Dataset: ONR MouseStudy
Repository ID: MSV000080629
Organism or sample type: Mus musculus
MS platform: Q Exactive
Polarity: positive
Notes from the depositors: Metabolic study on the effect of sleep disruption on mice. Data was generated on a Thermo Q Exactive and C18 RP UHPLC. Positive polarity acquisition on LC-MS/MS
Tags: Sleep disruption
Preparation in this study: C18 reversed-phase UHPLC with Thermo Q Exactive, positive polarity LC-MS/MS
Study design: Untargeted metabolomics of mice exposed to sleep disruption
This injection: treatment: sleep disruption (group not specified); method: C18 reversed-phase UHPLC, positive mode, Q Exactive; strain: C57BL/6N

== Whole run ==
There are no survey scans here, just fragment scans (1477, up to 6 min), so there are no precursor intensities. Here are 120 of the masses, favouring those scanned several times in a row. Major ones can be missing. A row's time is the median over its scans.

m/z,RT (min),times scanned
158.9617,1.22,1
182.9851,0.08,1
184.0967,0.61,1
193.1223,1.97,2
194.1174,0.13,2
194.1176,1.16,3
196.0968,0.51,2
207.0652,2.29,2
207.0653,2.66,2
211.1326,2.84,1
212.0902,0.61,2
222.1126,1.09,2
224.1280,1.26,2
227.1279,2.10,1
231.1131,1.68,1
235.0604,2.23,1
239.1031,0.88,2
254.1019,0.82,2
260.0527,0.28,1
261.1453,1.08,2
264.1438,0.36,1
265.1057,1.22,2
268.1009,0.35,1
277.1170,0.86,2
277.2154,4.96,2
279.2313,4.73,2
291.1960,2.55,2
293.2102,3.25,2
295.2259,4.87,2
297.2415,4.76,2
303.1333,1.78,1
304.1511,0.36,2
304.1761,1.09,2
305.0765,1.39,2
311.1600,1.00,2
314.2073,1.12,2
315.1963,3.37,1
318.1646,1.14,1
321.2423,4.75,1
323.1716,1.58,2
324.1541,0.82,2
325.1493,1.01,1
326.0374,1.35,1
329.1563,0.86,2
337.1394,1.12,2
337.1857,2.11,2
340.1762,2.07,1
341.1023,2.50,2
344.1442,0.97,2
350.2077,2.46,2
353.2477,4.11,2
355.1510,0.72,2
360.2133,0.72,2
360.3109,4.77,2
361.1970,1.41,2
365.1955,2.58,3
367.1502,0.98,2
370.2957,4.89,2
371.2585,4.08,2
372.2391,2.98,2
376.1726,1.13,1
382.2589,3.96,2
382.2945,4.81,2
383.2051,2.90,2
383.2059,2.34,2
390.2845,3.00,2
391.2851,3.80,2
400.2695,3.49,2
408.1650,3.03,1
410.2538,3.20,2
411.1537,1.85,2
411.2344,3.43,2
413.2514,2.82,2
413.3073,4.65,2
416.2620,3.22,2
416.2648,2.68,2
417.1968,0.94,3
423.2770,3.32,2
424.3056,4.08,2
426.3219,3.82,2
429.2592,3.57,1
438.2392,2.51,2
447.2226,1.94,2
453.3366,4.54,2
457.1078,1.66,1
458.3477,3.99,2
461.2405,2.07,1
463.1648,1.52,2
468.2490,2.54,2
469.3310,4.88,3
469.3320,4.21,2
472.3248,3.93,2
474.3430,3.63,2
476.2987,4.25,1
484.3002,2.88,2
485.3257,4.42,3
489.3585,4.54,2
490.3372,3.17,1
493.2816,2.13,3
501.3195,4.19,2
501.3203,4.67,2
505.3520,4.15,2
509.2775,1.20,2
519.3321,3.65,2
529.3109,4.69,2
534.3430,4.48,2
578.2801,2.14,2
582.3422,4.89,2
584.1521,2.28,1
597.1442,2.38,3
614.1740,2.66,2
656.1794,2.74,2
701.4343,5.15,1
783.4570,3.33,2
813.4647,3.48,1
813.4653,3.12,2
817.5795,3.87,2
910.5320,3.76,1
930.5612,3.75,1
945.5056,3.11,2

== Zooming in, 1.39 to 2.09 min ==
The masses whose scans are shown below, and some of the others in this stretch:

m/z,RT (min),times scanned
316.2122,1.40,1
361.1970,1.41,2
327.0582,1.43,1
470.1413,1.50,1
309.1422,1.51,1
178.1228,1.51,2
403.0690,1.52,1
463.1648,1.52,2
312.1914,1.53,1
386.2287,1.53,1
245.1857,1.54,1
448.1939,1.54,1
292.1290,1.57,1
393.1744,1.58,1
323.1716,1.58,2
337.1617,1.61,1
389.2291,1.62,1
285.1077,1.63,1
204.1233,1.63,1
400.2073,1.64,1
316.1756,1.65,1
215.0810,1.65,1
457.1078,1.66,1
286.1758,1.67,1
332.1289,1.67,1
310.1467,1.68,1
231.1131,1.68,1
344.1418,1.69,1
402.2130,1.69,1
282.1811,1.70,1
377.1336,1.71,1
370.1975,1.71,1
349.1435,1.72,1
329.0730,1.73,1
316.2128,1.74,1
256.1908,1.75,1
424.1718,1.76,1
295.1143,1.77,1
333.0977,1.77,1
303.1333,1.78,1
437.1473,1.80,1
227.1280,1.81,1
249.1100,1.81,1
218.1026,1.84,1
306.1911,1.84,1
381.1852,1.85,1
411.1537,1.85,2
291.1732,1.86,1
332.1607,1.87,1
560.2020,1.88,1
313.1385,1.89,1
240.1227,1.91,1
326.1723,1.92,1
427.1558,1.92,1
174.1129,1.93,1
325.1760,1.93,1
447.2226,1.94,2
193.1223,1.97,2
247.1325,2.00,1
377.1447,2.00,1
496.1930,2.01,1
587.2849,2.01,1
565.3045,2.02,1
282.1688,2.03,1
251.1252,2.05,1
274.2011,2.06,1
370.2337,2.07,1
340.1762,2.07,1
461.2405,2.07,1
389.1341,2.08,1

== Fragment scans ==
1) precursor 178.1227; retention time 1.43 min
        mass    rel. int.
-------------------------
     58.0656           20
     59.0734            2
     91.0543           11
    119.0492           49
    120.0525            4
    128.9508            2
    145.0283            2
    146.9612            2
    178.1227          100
Composition C11H16NO+; not identified further. Likely class: Benzene and substituted derivatives.
Peaks:
- 178.1227 = precursor
- 119.0492 = C8H7O+
- 91.0543 = C7H7+
- 58.0656 = C3H8N+
Structure candidates for C11H16NO [M]+, most likely first:
- (3-formylphenyl)methyl-trimethylazanium, C[N+](C)(C)Cc1cccc(C=O)c1, p=0.34
- (2-formylphenyl)methyl-trimethylazanium, C[N+](C)(C)Cc1ccccc1C=O, p=0.27
- trimethyl(phenacyl)azanium, C[N+](C)(C)CC(=O)c1ccccc1, p=0.16
- (4-formylphenyl)methyl-trimethylazanium, C[N+](C)(C)Cc1ccc(C=O)cc1, p=0.04
- not listed, p=0.19

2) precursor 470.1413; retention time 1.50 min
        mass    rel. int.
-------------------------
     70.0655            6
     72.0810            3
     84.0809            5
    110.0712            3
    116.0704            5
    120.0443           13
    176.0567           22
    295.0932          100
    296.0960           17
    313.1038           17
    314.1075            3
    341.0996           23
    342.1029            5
Ion C20H20N7O7+, likely [M+H]+ of C20H19N7O7; structure open. Likely class: Carboxylic acids and derivatives.
Peaks:
- 341.0996 = C15H13N6O4+
- 176.0567 = C7H6N5O+
- 120.0443 = C7H6NO+
- 116.0704 = C5H10NO2+
- 84.0809 = C5H10N+
- 70.0655 = C4H8N+
Structure candidates for C20H19N7O7 [M+H]+, most likely first:
- N=c1nc(O)c2nc(CN(C=O)c3ccc(C(=O)NC(CCC(=O)O)C(=O)O)cc3)cnc2[nH]1, p=0.45
- not listed, p=0.55

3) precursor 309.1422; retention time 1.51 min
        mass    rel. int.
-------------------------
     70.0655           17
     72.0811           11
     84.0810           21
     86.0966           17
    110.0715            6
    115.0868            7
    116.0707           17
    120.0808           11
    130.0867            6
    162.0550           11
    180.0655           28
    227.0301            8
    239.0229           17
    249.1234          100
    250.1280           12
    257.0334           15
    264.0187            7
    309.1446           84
Small ions: 130.0867 C6H12NO2+, 120.0808 C8H10N+, 116.0707 C5H10NO2+, 115.0868 C5H11N2O+, 86.0966 C5H12N+, 84.0810 C5H10N+, 72.0811 C4H10N+, 70.0655 C4H8N+. Possible markers: 86.0966 (leucine or isoleucine immonium), 84.0810 (lysine or pipecolate immonium), 70.0655 (proline immonium). Formula: undetermined. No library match.

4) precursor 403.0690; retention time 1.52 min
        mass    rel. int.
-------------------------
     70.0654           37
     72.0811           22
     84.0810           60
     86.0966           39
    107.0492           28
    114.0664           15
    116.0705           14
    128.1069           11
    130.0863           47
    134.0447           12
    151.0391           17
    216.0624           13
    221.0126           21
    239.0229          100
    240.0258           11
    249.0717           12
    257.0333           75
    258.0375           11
Small ions: 116.0705 C5H10NO2+, 86.0966 C5H12N+, 84.0810 C5H10N+, 72.0811 C4H10N+, 70.0654 C4H8N+. Possible markers: 86.0966 (leucine or isoleucine immonium), 84.0810 (lysine or pipecolate immonium), 70.0654 (proline immonium). Formula: undetermined. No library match.

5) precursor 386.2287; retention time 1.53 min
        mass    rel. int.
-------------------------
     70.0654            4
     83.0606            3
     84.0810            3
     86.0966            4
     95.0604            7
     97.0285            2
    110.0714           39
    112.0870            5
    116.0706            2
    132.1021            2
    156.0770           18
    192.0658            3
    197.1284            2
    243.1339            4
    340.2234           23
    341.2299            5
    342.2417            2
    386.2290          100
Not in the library, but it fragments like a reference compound (CCCCCC(C)NC(Cc1cnc[nH]1)C(=O)O) offset by +132.0423 = +C5H8O4. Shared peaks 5, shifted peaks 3. Ion C18H32N3O6+, neutral C18H31N3O6. The link is tentative.
Peaks:
- 386.2290 = precursor
- 340.2234 = C17H30N3O4+
- 156.0770 = C6H10N3O2+
- 112.0870 = C5H10N3+
- 110.0714 = C5H8N3+
- 95.0604 = C5H7N2+
- 83.0606 = C4H7N2+

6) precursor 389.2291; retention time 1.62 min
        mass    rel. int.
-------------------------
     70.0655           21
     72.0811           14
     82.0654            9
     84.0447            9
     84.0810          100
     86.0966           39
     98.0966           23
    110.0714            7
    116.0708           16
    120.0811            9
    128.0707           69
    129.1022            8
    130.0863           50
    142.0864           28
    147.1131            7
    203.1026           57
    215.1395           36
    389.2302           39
Ion C18H33N2O7+, likely [M+H]+ of C18H32N2O7; structure open. Likely class: Carboxylic acids and derivatives.
Peaks:
- 389.2302 = precursor
- 215.1395 = C10H19N2O3+
- 203.1026 = C8H15N2O4+
- 147.1131 = C6H15N2O2+
- 142.0864 = C7H12NO2+
- 130.0863 = C6H12NO2+
- 129.1022 = C6H13N2O+
- 128.0707 = C6H10NO2+
- 120.0811 = C8H10N+
- 116.0708 = C5H10NO2+
- 98.0966 = C6H12N+
- 86.0966 = C5H12N+
- 84.0810 = C5H10N+
- 84.0447 = C4H6NO+
- 82.0654 = C5H8N+
- 72.0811 = C4H10N+
- 70.0655 = C4H8N+

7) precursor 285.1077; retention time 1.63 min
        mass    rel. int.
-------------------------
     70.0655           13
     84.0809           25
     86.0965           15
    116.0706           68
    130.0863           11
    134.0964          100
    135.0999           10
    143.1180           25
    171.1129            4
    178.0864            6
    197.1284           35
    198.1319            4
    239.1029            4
Level 4: C12H16N2O6 | [M+H]+.
Peaks:
- 239.1029 = C11H15N2O4+
- 197.1284 = C10H17N2O2+
- 178.0864 = C10H12NO2+
- 171.1129 = C8H15N2O2+
- 134.0964 = C9H12N+
- 130.0863 = C6H12NO2+
- 116.0706 = C5H10NO2+
- 86.0965 = C5H12N+
- 84.0809 = C5H10N+
- 70.0655 = C4H8N+

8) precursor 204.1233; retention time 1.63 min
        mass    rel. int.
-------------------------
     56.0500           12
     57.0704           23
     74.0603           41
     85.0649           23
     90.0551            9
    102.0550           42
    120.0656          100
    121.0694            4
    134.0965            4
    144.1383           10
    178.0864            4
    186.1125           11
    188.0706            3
Composition C9H18NO4+; not identified further. Likely class: Carboxylic acids and derivatives.
Peaks:
- 186.1125 = C9H16NO3+
- 120.0656 = C4H10NO3+
- 102.0550 = C4H8NO2+
- 90.0551 = C3H8NO2+
- 85.0649 = C5H9O+
- 74.0603 = C3H8NO+
- 57.0704 = C4H9+
- 56.0500 = C3H6N+

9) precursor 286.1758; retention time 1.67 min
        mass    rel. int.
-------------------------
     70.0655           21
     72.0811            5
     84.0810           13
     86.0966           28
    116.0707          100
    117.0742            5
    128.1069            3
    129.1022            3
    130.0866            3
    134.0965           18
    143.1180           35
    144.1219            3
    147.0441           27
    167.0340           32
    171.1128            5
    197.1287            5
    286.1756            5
Ion C13H24N3O4+, likely [M+H]+ of C13H23N3O4; structure open. Likely class: Carboxylic acids and derivatives.
Peaks:
- 286.1756 = precursor
- 197.1287 = C10H17N2O2+
- 171.1128 = C8H15N2O2+
- 147.0441 = C9H7O2+
- 143.1180 = C7H15N2O+
- 134.0965 = C9H12N+
- 116.0707 = C5H10NO2+
- 86.0966 = C5H12N+
- 84.0810 = C5H10N+
- 72.0811 = C4H10N+
- 70.0655 = C4H8N+
Structure candidates for C13H23N3O4 [M+H]+, most likely first:
- Gly-Ile-Pro, CCC(C)C(NC(=O)CN)C(=O)N1CCCC1C(=O)O, p=0.24
- not listed, p=0.76

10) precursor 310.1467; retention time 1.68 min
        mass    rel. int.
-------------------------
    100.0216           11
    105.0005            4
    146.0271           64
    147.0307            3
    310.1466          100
Level 4: C16H23NO3S | [M+H]+.
Peaks:
- 310.1466 = precursor
- 146.0271 = C5H8NO2S+
- 105.0005 = C3H5O2S+
- 100.0216 = C4H6NS+

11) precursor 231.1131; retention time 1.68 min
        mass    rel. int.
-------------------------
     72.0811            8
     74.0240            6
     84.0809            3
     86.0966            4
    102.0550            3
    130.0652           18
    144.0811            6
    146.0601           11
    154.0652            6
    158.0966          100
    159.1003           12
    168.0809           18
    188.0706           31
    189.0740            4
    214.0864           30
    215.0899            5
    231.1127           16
Tetrahydroharman-3-carboxylic acid, C13H14N2O2, [M+H]+, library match (level 2). SMILES CC1NC(C(=O)O)Cc2c1[nH]c1ccccc21. (Harmala alkaloids).
Peaks:
- 231.1127 = precursor
- 214.0864 = C13H12NO2+
- 188.0706 = C11H10NO2+
- 168.0809 = C12H10N+
- 158.0966 = C11H12N+
- 154.0652 = C11H8N+
- 146.0601 = C9H8NO+
- 144.0811 = C10H10N+
- 130.0652 = C9H8N+ indolylmethyl (quinolinium)
- 102.0550 = C4H8NO2+
- 74.0240 = C2H4NO2+

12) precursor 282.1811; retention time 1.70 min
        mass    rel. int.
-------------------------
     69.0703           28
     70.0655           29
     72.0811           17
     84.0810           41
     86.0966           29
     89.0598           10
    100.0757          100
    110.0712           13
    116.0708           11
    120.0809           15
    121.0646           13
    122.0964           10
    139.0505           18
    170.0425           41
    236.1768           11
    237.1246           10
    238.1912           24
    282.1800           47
Ion C14H24N3O3+, likely [M+H]+ of C14H23N3O3; structure open.
Peaks:
- 282.1800 = precursor
- 238.1912 = C13H24N3O+
- 237.1246 = C12H17N2O3+
- 236.1768 = C13H22N3O+
- 139.0505 = C6H7N2O2+
- 122.0964 = C8H12N+
- 121.0646 = C8H9O+
- 120.0809 = C8H10N+
- 116.0708 = C5H10NO2+
- 110.0712 = C5H8N3+
- 100.0757 = C5H10NO+
- 86.0966 = C5H12N+
- 84.0810 = C5H10N+
- 72.0811 = C4H10N+
- 70.0655 = C4H8N+
- 69.0703 = C5H9+
Structure candidates for C14H23N3O3 [M+H]+, most likely first:
- His-C8:0, CCCCCCCC(=O)NC(Cc1ncc[nH]1)C(=O)O, p=0.14
- not listed, p=0.86

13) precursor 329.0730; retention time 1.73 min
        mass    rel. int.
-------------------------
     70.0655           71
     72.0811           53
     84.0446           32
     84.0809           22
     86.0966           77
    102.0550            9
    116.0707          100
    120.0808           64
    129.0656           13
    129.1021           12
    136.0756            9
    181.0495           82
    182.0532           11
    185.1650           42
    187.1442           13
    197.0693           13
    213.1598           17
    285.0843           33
Losses from the precursor: CO2 to 285.0843. Small ions: 129.0656 C5H9N2O2+, 120.0808 C8H10N+, 116.0707 C5H10NO2+, 102.0550 C4H8NO2+, 86.0966 C5H12N+, 84.0809 C5H10N+, 84.0446 C4H6NO+, 72.0811 C4H10N+, 70.0655 C4H8N+. Possible markers: 120.0808 (phenylalanine immonium), 86.0966 (leucine or isoleucine immonium), 84.0809 (lysine or pipecolate immonium). Ranked ion formulas (unconfirmed): C11H13N4O8+, score 0.28. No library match.

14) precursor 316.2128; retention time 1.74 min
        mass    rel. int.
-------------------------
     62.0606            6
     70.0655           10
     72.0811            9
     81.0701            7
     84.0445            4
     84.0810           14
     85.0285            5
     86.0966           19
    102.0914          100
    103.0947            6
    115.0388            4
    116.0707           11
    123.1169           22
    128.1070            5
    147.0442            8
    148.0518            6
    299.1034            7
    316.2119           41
Ion C16H30NO5+, likely [M+H]+ of C16H29NO5; structure open. Likely class: Fatty Acyls.
Peaks:
- 316.2119 = precursor
- 147.0442 = C9H7O2+
- 128.1070 = C7H14NO+
- 123.1169 = C9H15+
- 116.0707 = C5H10NO2+
- 102.0914 = C5H12NO+
- 86.0966 = C5H12N+
- 85.0285 = C4H5O2+
- 84.0810 = C5H10N+
- 84.0445 = C4H6NO+
- 81.0701 = C6H9+
- 72.0811 = C4H10N+
- 70.0655 = C4H8N+
- 62.0606 = C2H8NO+
Structure candidates for C16H29NO5 [M+H]+, most likely first:
- COC(=O)CCC(=O)OCCN1C(C)(C)CC(O)CC1(C)C, p=0.10
- CC1(C)CC(OC(=O)CCCC(=O)O)CC(C)(C)N1CCO (in silico), p=0.04
- COC(=O)CCC(=O)OC1CC(C)(C)N(CCO)C(C)(C)C1 (in silico), p=0.04
- not listed, p=0.82

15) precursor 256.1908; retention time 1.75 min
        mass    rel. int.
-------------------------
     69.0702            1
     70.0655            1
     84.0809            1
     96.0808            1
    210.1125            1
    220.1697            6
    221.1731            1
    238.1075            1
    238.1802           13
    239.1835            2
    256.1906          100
Ion C14H26NO3+, likely [M+H]+ of C14H25NO3; structure open.
Peaks:
- 256.1906 = precursor
- 238.1802 = C14H24NO2+
- 220.1697 = C14H22NO+
- 96.0808 = C6H10N+
- 84.0809 = C5H10N+
- 70.0655 = C4H8N+
- 69.0702 = C5H9+

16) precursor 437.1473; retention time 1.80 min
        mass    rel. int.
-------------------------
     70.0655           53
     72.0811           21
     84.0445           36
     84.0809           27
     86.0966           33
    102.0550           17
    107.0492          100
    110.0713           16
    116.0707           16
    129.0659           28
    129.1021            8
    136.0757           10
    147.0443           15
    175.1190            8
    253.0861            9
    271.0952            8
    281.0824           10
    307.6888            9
Small ions: 116.0707 C5H10NO2+, 102.0550 C4H8NO2+, 86.0966 C5H12N+, 84.0809 C5H10N+, 84.0445 C4H6NO+, 72.0811 C4H10N+, 70.0655 C4H8N+. Possible markers: 86.0966 (leucine or isoleucine immonium), 84.0809 (lysine or pipecolate immonium), 84.0445 (glutamate or glutamine fragment). Formula: undetermined. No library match.

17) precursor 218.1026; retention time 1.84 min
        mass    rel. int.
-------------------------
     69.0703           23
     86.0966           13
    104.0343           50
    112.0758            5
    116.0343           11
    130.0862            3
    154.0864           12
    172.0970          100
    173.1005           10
Ion C9H16NO5+, likely [M+H]+ of C9H15NO5; structure open. Likely class: Carboxylic acids and derivatives.
Peaks:
- 172.0970 = C8H14NO3+
- 154.0864 = C8H12NO2+
- 116.0343 = C4H6NO3+
- 112.0758 = C6H10NO+
- 104.0343 = C3H6NO3+
- 86.0966 = C5H12N+
- 69.0703 = C5H9+
Structure candidates for C9H15NO5 [M+H]+, most likely first:
- 2-[(2-carboxyacetyl)amino]-3-methylpentanoic acid, CCC(C)C(NC(=O)CC(=O)O)C(=O)O (in silico), p=0.19
- not listed, p=0.81

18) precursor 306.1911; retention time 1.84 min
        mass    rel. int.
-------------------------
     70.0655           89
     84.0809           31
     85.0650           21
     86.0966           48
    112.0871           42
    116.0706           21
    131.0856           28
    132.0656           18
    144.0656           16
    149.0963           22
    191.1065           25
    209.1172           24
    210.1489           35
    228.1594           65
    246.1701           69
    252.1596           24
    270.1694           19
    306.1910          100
Ion C14H28NO6+, likely [M+H]+ of C14H27NO6; structure open.
Peaks:
- 306.1910 = precursor
- 270.1694 = C14H24NO4+
- 252.1596 = C14H22NO3+
- 246.1701 = C12H24NO4+
- 228.1594 = C12H22NO3+
- 210.1489 = C12H20NO2+
- 209.1172 = C12H17O3+
- 191.1065 = C12H15O2+
- 149.0963 = C10H13O+
- 144.0656 = C6H10NO3+
- 132.0656 = C5H10NO3+
- 131.0856 = C10H11+
- 116.0706 = C5H10NO2+
- 86.0966 = C5H12N+
- 85.0650 = C5H9O+
- 84.0809 = C5H10N+
- 70.0655 = C4H8N+

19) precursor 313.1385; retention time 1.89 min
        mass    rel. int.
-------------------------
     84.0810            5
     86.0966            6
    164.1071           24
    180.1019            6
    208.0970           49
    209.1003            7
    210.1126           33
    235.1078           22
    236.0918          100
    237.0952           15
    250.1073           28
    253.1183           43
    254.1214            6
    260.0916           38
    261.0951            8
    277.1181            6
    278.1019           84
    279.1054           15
Composition C14H21N2O6+; not identified further. Likely class: Carboxylic acids and derivatives.
Peaks:
- 278.1019 = C14H16NO5+
- 277.1181 = C14H17N2O4+
- 260.0916 = C14H14NO4+
- 253.1183 = C12H17N2O4+
- 250.1073 = C13H16NO4+
- 236.0918 = C12H14NO4+
- 235.1078 = C12H15N2O3+
- 210.1126 = C11H16NO3+
- 208.0970 = C11H14NO3+
- 180.1019 = C10H14NO2+
- 164.1071 = C10H14NO+
- 86.0966 = C5H12N+
- 84.0810 = C5H10N+

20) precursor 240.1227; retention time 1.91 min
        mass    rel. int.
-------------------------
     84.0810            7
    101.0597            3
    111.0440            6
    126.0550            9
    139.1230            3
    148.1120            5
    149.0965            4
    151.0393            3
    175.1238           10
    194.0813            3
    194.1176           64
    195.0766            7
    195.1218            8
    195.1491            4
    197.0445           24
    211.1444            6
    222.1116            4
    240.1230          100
Ion C12H18NO4+, likely [M+H]+ of C12H17NO4; structure open. Likely class: Carboxylic acids and derivatives.
Peaks:
- 240.1230 = precursor
- 222.1116 = C12H16NO3+
- 194.1176 = C11H16NO2+
- 194.0813 = C10H12NO3+
- 151.0393 = C8H7O3+
- 149.0965 = C10H13O+
- 148.1120 = C10H14N+
- 126.0550 = C6H8NO2+
- 111.0440 = C6H7O2+
- 101.0597 = C5H9O2+
- 84.0810 = C5H10N+

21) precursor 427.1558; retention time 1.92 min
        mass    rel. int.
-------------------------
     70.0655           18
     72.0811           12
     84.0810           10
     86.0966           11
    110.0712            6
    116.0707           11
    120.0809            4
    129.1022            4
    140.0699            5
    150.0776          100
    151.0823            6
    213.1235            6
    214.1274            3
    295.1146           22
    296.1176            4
Tentatively CC(O)C(NC(=O)N(C)c1ncnc2c1ncn2C1OC(CO)C(O)C1O)C(=O)O (C16H22N6O8, [M+H]+). Likely class: Purine nucleosides.
Peaks:
- 295.1146 = C11H15N6O4+
- 213.1235 = C10H17N2O3+
- 150.0776 = C6H8N5+
- 140.0699 = C7H10NO2+
- 116.0707 = C5H10NO2+
- 110.0712 = C5H8N3+
- 86.0966 = C5H12N+
- 84.0810 = C5H10N+
- 72.0811 = C4H10N+
- 70.0655 = C4H8N+
Structure candidates for C16H22N6O8 [M+H]+, most likely first:
- CC(O)C(NC(=O)N(C)c1ncnc2c1ncn2C1OC(CO)C(O)C1O)C(=O)O, p=0.63
- CN(C(=O)NC1OCC(O)C1O)c1ncnc2c1ncn2C1OC(CO)C(O)C1O, p=0.04
- CC(O)C(NC(=O)N(C)c1ncnc2c1ncn2C1(CO)OCC(O)C1O)C(=O)O, p=0.03
- not listed, p=0.30

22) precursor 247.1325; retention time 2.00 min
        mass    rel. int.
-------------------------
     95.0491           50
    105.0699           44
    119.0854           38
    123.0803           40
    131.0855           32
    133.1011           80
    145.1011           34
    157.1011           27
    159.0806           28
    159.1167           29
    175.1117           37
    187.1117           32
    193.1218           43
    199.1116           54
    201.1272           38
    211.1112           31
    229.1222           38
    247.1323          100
Composition C15H19O3+; not identified further.
Peaks:
- 247.1323 = precursor
- 229.1222 = C15H17O2+
- 211.1112 = C15H15O+
- 201.1272 = C14H17O+
- 199.1116 = C14H15O+
- 193.1218 = C12H17O2+
- 187.1117 = C13H15O+
- 175.1117 = C12H15O+
- 159.1167 = C12H15+
- 159.0806 = C11H11O+
- 157.1011 = C12H13+
- 145.1011 = C11H13+
- 133.1011 = C10H13+
- 131.0855 = C10H11+
- 123.0803 = C8H11O+
- 119.0854 = C9H11+
- 105.0699 = C8H9+
- 95.0491 = C6H7O+

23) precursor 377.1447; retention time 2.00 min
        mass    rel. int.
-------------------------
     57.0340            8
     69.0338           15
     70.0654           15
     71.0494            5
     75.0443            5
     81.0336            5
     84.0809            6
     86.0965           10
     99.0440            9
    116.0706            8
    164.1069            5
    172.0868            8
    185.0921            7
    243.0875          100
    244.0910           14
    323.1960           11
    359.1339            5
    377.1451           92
Tentative: Riboflavin (C17H20N4O6, [M+H]+), Cc1cc2nc3c(O)nc(=O)nc-3n(CC(O)C(O)C(O)CO)c2cc1C, or a close isomer. (Organoheterocyclic compounds > Pteridines and derivatives).
Peaks:
- 377.1451 = precursor
- 359.1339 = C17H19N4O5+
- 172.0868 = C10H10N3+
- 99.0440 = C5H7O2+
- 81.0336 = C5H5O+
- 75.0443 = C3H7O2+
- 71.0494 = C4H7O+
- 69.0338 = C4H5O+
- 57.0340 = C3H5O+

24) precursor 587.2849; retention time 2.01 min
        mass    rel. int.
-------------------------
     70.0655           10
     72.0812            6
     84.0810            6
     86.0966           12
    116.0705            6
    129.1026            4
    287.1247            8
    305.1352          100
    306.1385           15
Small ions: 116.0705 C5H10NO2+, 86.0966 C5H12N+, 84.0810 C5H10N+, 72.0812 C4H10N+, 70.0655 C4H8N+. Formula: undetermined. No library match.

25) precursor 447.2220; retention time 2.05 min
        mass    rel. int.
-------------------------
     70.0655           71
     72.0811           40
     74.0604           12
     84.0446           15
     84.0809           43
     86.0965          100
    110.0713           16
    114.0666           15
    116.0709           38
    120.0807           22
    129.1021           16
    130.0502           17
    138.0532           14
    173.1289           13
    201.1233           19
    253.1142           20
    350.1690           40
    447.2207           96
Ion C20H32N4NaO6+, likely [M+Na]+ of C20H32N4O6; structure open. A better scan would help confirm this.
Peaks:
- 447.2207 = precursor
- 201.1233 = C9H17N2O3+
- 173.1289 = C8H17N2O2+
- 138.0532 = C5H9NNaO2+
- 130.0502 = C5H8NO3+
- 129.1021 = C6H13N2O+
- 120.0807 = C8H10N+
- 116.0709 = C5H10NO2+
- 114.0666 = C4H8N3O+
- 110.0713 = C5H8N3+
- 86.0965 = C5H12N+
- 84.0809 = C5H10N+
- 84.0446 = C4H6NO+
- 74.0604 = C3H8NO+
- 72.0811 = C4H10N+
- 70.0655 = C4H8N+

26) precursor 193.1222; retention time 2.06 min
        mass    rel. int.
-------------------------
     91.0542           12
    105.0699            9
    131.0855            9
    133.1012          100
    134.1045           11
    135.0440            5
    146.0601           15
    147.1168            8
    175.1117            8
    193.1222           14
Composition C12H17O2+; not identified further.
Peaks:
- 193.1222 = precursor
- 175.1117 = C12H15O+
- 147.1168 = C11H15+
- 135.0440 = C8H7O2+
- 133.1012 = C10H13+
- 131.0855 = C10H11+
- 105.0699 = C8H9+
- 91.0542 = C7H7+
Structure candidates for C12H16O2 [M+H]+, most likely first:
- CC(=O)OC1CC2CC1C1CC=CC21, p=0.22
- C=C(C)C1C=CC2(C)OC(=O)CC2C1, p=0.06
- not listed, p=0.72

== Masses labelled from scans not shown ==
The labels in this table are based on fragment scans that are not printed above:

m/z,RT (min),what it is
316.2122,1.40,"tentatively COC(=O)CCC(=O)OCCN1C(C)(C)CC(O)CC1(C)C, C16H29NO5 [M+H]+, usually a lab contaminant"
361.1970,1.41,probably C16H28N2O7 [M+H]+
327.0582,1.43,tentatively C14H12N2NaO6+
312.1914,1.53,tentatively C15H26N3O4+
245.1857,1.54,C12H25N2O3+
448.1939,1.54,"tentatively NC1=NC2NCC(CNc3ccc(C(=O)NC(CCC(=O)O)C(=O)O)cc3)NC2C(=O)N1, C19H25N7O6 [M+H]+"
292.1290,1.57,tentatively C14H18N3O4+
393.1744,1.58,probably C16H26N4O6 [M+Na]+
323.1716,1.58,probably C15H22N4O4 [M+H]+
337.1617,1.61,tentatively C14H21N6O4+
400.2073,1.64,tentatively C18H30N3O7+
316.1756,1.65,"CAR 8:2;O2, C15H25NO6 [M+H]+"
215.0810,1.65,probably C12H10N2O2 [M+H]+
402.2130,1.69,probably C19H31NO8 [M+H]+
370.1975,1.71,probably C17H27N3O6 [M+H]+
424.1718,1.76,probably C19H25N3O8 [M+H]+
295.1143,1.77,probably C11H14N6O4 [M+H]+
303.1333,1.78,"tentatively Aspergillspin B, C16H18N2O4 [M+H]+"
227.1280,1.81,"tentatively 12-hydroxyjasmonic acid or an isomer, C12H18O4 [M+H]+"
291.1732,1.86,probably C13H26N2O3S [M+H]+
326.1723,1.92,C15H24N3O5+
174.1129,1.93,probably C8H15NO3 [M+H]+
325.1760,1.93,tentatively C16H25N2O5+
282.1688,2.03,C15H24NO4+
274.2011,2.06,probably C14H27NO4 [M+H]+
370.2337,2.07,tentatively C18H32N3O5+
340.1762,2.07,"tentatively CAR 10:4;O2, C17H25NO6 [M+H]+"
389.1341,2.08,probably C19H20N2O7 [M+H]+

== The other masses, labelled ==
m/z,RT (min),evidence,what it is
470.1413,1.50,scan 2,probably C20H19N7O7 [M+H]+
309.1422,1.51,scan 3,no label
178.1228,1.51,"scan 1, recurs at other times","C11H16NO+ (perhaps background, or a peak's tail)"
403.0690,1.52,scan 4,no label
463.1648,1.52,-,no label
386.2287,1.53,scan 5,C18H32N3O6+
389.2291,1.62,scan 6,probably C18H32N2O7 [M+H]+
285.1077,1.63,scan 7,probably C12H16N2O6 [M+H]+
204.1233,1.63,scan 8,C9H18NO4+
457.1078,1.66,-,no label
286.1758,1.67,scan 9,probably C13H23N3O4 [M+H]+
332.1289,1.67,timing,probably [M+Na]+ of the molecule that gives 310.1467 (C16H23NO3S)
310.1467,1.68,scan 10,probably C16H23NO3S [M+H]+
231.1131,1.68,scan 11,"putatively Tetrahydroharman-3-carboxylic acid, C13H14N2O2 [M+H]+"
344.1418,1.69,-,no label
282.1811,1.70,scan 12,probably C14H23N3O3 [M+H]+
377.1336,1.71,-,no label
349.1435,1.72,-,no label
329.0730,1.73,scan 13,no label
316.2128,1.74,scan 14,probably C16H29NO5 [M+H]+
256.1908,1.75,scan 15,probably C14H25NO3 [M+H]+
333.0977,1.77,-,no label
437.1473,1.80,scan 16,no label
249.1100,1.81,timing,probably [M+Na]+ of the molecule that gives 227.1280 (tentatively 12-hydroxyjasmonic acid or an isomer)
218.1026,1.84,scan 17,probably C9H15NO5 [M+H]+
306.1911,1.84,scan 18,probably C14H27NO6 [M+H]+
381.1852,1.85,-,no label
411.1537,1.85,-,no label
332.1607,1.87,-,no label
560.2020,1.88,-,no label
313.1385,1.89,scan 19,C14H21N2O6+
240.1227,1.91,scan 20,probably C12H17NO4 [M+H]+
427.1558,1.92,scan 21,"tentatively CC(O)C(NC(=O)N(C)c1ncnc2c1ncn2C1OC(CO)C(O)C1O)C(=O)O, C16H22N6O8 [M+H]+"
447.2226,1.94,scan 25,probably C20H32N4O6 [M+Na]+
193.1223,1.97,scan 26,C12H17O2+
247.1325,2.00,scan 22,C15H19O3+
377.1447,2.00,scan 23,"tentatively Riboflavin or an isomer, C17H20N4O6 [M+H]+"
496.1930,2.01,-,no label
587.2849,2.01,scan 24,no label
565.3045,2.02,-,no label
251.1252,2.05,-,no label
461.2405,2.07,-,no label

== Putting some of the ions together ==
- At 1.68 min, 2 masses probably come from one molecule, C16H23NO3S: 310.1467 [M+H]+ and 332.1289 [M+Na]+.
- At 1.81 min, 2 masses probably come from one molecule, tentatively 12-hydroxyjasmonic acid or an isomer (C12H18O4): 227.1280 [M+H]+ and 249.1100 [M+Na]+.